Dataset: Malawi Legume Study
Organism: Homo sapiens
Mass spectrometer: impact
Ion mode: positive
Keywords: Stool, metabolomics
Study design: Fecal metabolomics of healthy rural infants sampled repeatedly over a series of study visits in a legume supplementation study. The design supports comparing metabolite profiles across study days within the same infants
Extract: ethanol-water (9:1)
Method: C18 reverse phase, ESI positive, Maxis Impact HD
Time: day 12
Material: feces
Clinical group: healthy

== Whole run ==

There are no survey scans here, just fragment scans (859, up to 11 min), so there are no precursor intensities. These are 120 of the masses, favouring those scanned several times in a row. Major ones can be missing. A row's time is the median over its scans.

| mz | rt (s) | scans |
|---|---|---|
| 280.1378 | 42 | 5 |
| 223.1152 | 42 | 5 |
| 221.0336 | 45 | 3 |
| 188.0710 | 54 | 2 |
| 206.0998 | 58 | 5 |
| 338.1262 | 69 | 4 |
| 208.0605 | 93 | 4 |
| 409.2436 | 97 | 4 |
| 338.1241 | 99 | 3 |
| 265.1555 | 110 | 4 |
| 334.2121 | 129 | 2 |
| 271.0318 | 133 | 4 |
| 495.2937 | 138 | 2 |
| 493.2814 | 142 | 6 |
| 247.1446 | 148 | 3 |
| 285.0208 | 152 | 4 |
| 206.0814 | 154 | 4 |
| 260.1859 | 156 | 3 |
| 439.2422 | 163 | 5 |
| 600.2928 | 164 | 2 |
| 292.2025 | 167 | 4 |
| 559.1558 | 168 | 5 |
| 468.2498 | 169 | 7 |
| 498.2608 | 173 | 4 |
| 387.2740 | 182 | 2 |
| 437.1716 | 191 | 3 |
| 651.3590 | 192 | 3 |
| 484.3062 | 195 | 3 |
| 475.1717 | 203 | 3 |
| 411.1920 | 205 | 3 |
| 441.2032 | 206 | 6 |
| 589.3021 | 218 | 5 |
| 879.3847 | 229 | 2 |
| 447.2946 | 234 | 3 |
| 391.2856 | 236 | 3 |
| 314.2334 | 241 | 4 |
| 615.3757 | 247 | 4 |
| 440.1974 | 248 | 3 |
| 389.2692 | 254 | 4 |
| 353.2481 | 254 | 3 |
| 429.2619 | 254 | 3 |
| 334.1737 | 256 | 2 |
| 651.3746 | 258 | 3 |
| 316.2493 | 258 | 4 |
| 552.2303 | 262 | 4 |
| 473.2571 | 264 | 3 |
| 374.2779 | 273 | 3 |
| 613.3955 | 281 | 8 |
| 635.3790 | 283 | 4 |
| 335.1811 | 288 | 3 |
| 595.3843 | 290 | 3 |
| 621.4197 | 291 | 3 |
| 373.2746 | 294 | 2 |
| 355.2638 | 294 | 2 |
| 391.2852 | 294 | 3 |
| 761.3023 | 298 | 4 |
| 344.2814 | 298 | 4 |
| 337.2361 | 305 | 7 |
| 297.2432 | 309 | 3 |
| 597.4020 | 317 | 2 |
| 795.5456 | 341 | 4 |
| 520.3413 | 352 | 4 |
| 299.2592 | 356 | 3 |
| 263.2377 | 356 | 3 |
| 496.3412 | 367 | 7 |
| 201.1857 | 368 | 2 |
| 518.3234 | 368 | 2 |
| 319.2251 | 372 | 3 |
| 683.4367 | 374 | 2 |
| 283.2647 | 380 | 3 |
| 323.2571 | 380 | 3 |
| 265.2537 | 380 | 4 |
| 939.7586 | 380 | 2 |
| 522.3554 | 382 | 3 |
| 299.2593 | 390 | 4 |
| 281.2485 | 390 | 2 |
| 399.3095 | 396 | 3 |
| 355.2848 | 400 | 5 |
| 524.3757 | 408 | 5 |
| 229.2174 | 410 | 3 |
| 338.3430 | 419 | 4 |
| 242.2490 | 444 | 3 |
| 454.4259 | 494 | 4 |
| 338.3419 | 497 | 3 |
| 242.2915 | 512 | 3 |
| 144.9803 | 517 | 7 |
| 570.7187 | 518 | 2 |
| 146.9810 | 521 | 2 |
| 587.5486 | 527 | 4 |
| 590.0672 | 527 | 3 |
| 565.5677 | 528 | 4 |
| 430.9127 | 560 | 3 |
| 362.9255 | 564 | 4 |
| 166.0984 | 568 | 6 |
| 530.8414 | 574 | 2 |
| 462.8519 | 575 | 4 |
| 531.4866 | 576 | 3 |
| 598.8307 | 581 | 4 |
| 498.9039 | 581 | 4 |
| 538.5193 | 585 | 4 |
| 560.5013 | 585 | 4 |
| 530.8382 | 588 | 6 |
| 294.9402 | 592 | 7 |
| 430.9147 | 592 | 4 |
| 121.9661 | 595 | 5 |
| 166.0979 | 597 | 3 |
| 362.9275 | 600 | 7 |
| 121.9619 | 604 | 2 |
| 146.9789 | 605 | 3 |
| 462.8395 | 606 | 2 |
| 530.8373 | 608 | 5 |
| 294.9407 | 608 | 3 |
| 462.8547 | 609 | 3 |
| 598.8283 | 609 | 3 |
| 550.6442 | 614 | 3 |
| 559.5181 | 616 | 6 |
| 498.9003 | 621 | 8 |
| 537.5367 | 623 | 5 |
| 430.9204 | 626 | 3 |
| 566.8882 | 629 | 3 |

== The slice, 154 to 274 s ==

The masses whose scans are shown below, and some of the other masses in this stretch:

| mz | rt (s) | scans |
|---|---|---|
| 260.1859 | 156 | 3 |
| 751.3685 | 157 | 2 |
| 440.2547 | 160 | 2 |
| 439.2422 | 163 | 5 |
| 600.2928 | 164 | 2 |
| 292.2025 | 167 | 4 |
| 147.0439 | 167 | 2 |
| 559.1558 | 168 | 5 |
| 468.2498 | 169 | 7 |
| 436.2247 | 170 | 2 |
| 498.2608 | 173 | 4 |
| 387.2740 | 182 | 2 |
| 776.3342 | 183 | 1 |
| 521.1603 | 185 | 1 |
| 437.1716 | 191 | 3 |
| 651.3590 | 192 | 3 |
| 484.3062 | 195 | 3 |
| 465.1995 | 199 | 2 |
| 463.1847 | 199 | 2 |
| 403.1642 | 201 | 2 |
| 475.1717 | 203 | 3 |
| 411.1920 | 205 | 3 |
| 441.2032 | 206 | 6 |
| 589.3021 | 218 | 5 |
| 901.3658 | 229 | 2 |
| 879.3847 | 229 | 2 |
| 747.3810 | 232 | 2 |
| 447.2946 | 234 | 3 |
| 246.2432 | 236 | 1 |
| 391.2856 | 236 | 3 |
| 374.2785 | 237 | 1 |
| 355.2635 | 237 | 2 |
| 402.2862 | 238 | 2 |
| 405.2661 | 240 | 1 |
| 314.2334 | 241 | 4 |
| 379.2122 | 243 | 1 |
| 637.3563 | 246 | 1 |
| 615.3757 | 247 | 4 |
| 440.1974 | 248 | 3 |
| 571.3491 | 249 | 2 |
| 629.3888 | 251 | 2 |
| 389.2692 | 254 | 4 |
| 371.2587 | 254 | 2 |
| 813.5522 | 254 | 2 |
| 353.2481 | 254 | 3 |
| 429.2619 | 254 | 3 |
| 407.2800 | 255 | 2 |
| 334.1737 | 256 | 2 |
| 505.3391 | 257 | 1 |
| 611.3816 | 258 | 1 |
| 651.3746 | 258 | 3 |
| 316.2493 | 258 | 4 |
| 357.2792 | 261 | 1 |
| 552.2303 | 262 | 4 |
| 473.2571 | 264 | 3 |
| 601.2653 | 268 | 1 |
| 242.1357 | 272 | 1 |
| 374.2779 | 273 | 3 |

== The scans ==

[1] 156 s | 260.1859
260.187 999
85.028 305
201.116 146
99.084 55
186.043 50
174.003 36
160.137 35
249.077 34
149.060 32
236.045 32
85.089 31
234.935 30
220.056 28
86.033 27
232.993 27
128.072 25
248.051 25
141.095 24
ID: The ion is C13H26NO4+.

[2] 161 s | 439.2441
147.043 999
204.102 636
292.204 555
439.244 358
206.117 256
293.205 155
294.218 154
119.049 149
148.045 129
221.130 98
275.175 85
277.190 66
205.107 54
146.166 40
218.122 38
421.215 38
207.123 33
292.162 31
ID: Tentatively Dicoumaroyl Spermidine, O=C(C=Cc1ccc(O)cc1)NCCCCNCCCNC(=O)C=Cc1ccc(O)cc1 or a related isomer (C25H31N3O4, [M+H]+). What was isolated is the M+1 isotope of that ion. Confidence 0.54.

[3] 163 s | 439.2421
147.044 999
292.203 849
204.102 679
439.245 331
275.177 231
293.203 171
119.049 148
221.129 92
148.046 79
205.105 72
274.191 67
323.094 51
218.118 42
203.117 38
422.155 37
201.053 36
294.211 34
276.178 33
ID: Likely Dicoumaroyl Spermidine, O=C(C=Cc1ccc(O)cc1)NCCCCNCCCNC(=O)C=Cc1ccc(O)cc1 or a close isomer (C25H31N3O4, [M+H]+). What was isolated is the M+1 isotope of that ion. Confidence 0.73.

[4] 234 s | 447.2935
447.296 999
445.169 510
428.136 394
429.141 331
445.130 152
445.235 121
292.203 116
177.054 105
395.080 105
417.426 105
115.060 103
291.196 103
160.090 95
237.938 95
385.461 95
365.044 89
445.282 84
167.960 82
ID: Ion formula probably C21H44NaO8+. This ion alone may not settle the call. Much of the strong signal is not assigned to this ion.

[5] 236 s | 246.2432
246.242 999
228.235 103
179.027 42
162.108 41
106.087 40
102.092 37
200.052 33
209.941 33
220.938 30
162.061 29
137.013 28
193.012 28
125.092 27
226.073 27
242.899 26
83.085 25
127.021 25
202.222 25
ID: The ion is C14H32NO2+.

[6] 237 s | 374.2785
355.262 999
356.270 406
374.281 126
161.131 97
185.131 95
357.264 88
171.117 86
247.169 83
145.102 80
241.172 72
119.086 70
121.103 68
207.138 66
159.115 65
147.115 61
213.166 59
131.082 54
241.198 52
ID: Fragments with one fitting formula: 171.117 C13H15+, 145.102 C11H13+, 119.086 C9H11+. Formula candidates: C22H36N3O2+ 0.35.

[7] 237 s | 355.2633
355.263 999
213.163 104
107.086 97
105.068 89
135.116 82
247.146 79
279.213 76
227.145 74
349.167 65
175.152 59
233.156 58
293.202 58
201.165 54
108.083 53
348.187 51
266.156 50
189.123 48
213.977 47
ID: Ion formula probably C24H35O2+.

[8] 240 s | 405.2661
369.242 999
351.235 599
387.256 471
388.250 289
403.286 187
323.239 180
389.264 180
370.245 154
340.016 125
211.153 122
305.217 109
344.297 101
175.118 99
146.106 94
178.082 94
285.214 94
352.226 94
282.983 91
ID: C24H37O5+; most likely C24H36O5 as [M+H]+. No structure assigned. Confidence 0.71.
Peak assignments:
- 323.239 = C23H31O+
- 351.235 = C24H31O2+
- 369.242 = C24H33O3+
- 387.256 = C24H35O4+

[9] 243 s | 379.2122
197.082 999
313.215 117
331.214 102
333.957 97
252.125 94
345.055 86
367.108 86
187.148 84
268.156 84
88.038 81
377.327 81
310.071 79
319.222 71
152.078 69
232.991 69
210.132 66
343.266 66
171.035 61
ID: [M+H]+ of C21H30O6; best candidate, uncertain: CCCCCCCCCC(=CC1=C(C)C(=O)C(OC)=C(OC)C1=O)C(=O)O. Confidence 0.56. Class: Prenol lipids.
Peak assignments:
- 187.148 = C14H19+
- 197.082 = C10H13O4+
Structure candidates for C21H30O6 [M+H]+, most likely first:
- 56% CCCCCCCCCC(=CC1=C(C)C(=O)C(OC)=C(OC)C1=O)C(=O)O
- 44% other

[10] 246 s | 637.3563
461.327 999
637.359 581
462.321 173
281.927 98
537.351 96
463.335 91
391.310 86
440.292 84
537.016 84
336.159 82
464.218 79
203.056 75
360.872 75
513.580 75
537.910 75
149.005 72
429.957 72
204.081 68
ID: Ion formula probably C32H54NaO11+. This scan alone may not settle the call. Confidence 0.76.
Peak assignments:
- 203.056 = C8H11O6+
- 637.359 = C32H54NaO11+ precursor

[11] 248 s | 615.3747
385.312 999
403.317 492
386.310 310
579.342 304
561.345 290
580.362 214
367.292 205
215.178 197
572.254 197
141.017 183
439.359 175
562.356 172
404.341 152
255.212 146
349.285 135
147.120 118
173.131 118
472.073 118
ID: C32H55O11+; most likely C32H54O11 as [M+H]+. No structure assigned.

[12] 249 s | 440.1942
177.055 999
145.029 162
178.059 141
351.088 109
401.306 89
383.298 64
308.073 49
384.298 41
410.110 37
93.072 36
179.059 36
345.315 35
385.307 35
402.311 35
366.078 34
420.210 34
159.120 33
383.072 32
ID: Ion formula probably C21H30NO9+. This scan alone may not settle the call. Confidence 0.67.
Peak assignments:
- 145.029 = C9H5O2+
- 177.055 = C10H9O3+

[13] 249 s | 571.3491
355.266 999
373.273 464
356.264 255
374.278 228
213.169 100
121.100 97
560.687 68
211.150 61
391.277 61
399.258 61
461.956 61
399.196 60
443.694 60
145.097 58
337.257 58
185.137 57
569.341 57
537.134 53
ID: C30H51O10+; most likely C30H50O10 as [M+H]+. No structure assigned.

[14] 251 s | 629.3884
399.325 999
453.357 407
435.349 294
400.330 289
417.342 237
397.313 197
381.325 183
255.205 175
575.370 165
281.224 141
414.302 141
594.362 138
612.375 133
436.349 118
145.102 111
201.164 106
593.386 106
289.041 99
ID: Ion formula probably C33H57O11+. This scan alone may not settle the call.

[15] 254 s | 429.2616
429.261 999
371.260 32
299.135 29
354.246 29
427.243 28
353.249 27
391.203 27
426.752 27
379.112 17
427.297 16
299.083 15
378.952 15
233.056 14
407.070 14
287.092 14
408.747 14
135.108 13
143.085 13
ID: Ion formula probably C24H38NaO5+. This scan alone may not settle the call.

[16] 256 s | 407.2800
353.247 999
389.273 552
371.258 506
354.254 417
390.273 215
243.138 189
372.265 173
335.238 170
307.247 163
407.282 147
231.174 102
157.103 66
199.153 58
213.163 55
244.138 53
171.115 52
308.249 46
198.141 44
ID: [M+H]+ of C24H38O5; best candidate, uncertain: 3-alpha-7-beta-12-keto, CC(CCC(=O)O)C1CCC2C3C(O)CC4CC(O)CCC4(C)C3CC(=O)C12C. Confidence 0.56. Class: Steroids and steroid derivatives.
Peak assignments:
- 213.163 = C16H21+
- 231.174 = C16H23O+
- 307.247 = C16H35O5+
- 335.238 = C24H31O+
- 353.247 = C24H33O2+
- 371.258 = C24H35O3+
- 407.282 = C24H39O5+ precursor
Structure candidates for C24H38O5 [M+H]+, most likely first:
- 56% 3-alpha-7-beta-12-keto, CC(CCC(=O)O)C1CCC2C3C(O)CC4CC(O)CCC4(C)C3CC(=O)C12C
- 5% 3alpha,12beta-Dihydroxy-11-oxo-5beta-cholan-24-oic Acid, CC(CCC(=O)O)C1CCC2C3CCC4CC(O)CCC4(C)C3C(=O)C(O)C12C
- 4% CC(CCC(=O)O)C1CC(=O)C2C3CCC4CC(O)CCC4(C)C3CC(O)C12C
- 35% other

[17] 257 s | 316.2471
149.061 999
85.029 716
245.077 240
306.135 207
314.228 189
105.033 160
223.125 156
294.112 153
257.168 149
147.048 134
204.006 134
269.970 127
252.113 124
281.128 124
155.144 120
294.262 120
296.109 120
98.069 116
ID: Fragments with one fitting formula: 85.029 C4H5O2+. Formula candidates: C17H34NO4+ 0.15.

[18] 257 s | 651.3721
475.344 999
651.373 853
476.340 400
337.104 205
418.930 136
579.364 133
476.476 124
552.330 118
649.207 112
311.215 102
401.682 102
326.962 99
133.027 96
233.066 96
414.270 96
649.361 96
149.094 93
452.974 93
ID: Ion formula probably C33H56NaO11+. Confidence 0.53. Class: Steroids and steroid derivatives.
Peak assignments:
- 133.027 = C6H6NaO2+
- 149.094 = C8H14NaO+
- 233.066 = C9H13O7+
- 651.373 = C33H56NaO11+ precursor

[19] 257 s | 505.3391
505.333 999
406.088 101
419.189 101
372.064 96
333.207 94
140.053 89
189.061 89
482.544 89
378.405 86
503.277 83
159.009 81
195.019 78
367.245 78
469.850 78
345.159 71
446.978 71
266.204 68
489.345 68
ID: Ion formula probably C24H50NaO9+. This ion alone may not settle the call.

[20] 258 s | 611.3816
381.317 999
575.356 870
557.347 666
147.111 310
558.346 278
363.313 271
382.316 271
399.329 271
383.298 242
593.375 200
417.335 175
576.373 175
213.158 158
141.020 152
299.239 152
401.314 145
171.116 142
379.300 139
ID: Ion formula probably C33H55O10+. Confidence 0.79.
Peak assignments:
- 171.116 = C13H15+
- 299.239 = C21H31O+
- 363.313 = C20H43O5+
- 381.317 = C27H41O+
- 383.298 = C26H39O2+
- 399.329 = C27H43O2+
- 417.335 = C27H45O3+
- 557.347 = C33H49O7+
- 575.356 = C33H51O8+

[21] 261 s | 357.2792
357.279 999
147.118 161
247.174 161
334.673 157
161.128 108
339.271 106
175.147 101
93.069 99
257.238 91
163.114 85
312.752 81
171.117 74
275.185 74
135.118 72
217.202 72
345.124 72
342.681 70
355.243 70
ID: Ion formula probably C24H37O2+.

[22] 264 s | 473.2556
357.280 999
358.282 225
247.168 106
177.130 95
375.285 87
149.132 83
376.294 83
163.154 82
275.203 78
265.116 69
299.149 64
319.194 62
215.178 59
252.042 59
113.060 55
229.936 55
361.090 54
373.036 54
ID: C24H41O7S+; most likely C24H40O7S as [M+H]+. No structure assigned.

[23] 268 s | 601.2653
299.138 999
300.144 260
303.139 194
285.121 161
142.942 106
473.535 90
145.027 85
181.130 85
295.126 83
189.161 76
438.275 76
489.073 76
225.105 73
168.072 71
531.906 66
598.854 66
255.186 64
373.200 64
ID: Ion formula probably C33H37N4O7+. Confidence 0.53. Class: Tetrapyrroles and derivatives.
Peak assignments:
- 181.130 = C5H17N4O3+
- 189.161 = C9H21N2O2+
- 255.186 = C17H23N2+
- 285.121 = C11H17N4O5+
- 295.126 = C9H19N4O7+
- 303.139 = C21H19O2+

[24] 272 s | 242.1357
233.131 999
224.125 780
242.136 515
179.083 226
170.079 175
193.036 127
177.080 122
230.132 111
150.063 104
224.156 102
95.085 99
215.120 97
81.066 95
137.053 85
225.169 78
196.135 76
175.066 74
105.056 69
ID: Losses from the precursor: H2O to 224.125.

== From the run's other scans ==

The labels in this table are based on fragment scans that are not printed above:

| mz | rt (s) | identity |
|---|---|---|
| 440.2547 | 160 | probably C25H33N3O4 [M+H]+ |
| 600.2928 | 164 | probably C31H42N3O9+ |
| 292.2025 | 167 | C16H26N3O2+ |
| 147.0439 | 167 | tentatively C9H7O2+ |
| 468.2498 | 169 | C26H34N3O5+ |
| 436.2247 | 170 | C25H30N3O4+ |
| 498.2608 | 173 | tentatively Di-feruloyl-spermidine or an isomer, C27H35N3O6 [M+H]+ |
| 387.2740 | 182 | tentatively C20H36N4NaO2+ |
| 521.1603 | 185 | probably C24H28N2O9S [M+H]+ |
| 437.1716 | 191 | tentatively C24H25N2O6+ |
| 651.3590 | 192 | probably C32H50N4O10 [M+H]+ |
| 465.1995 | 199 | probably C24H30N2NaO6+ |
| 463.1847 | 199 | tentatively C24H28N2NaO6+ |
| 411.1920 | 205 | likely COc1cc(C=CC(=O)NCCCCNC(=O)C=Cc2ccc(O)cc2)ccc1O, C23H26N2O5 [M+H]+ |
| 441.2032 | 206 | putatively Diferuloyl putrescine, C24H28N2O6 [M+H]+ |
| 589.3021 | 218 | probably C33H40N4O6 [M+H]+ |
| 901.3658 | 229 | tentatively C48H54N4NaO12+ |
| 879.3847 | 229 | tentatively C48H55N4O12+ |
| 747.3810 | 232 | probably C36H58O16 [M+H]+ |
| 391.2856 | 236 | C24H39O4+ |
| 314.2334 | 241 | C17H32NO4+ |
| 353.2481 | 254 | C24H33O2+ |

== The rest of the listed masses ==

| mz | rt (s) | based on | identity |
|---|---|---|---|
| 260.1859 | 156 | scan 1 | probably C13H26NO4+ |
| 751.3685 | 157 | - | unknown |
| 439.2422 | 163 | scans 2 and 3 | perhaps an isotope peak of C25H32N3O4+ |
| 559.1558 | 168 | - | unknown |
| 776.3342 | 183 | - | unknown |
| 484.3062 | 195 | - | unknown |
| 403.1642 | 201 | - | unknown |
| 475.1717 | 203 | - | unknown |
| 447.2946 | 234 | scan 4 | tentatively C21H44NaO8+ (the spectrum may be mixed) |
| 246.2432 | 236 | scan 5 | probably C14H32NO2+ |
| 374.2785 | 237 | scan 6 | unknown |
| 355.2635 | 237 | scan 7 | tentatively C24H35O2+ |
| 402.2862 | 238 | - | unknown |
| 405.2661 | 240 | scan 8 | probably C24H36O5 [M+H]+ |
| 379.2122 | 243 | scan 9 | tentatively CCCCCCCCCC(=CC1=C(C)C(=O)C(OC)=C(OC)C1=O)C(=O)O, C21H30O6 [M+H]+ |
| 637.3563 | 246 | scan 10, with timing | probably [M+Na]+ of the molecule that gives 615.3757 (C32H54O11) |
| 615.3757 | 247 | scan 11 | probably C32H54O11 [M+H]+ |
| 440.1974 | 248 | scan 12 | tentatively C21H30NO9+ |
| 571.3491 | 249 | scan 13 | probably C30H50O10 [M+H]+ |
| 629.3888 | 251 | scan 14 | tentatively C33H57O11+ |
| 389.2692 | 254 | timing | probably [M+H-H2O]+ of the molecule that gives 407.2800 (tentatively 3-alpha-7-beta-12-keto) |
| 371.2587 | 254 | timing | probably [M+H-2H2O]+ of the molecule that gives 407.2800 (tentatively 3-alpha-7-beta-12-keto) |
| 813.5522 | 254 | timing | probably [2M+H]+ of the molecule that gives 407.2800 (tentatively 3-alpha-7-beta-12-keto) |
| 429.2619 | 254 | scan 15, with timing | probably [M+Na]+ of the molecule that gives 407.2800 (tentatively 3-alpha-7-beta-12-keto) |
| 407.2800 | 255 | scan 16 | tentatively 3-alpha-7-beta-12-keto, C24H38O5 [M+H]+ |
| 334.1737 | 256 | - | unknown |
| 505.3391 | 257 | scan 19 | tentatively C24H50NaO9+ |
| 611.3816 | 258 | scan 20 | tentatively C33H55O10+ |
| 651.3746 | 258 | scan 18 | tentatively C33H56NaO11+ |
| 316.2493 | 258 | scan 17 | unknown |
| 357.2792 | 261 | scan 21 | tentatively C24H37O2+ |
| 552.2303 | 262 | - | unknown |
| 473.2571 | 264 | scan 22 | probably C24H40O7S [M+H]+ |
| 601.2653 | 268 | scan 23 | tentatively C33H37N4O7+ |
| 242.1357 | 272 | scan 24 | unknown |
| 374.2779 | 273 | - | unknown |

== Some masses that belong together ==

- At 247 s, 2 masses probably come from one molecule, C32H54O11: 615.3757 [M+H]+ and 637.3563 [M+Na]+.
- At 255 s, 5 masses probably come from one molecule, tentatively 3-alpha-7-beta-12-keto (C24H38O5): 407.2800 [M+H]+, 429.2619 [M+Na]+, 389.2692 [M+H-H2O]+, 371.2587 [M+H-2H2O]+ and 813.5522 [2M+H]+.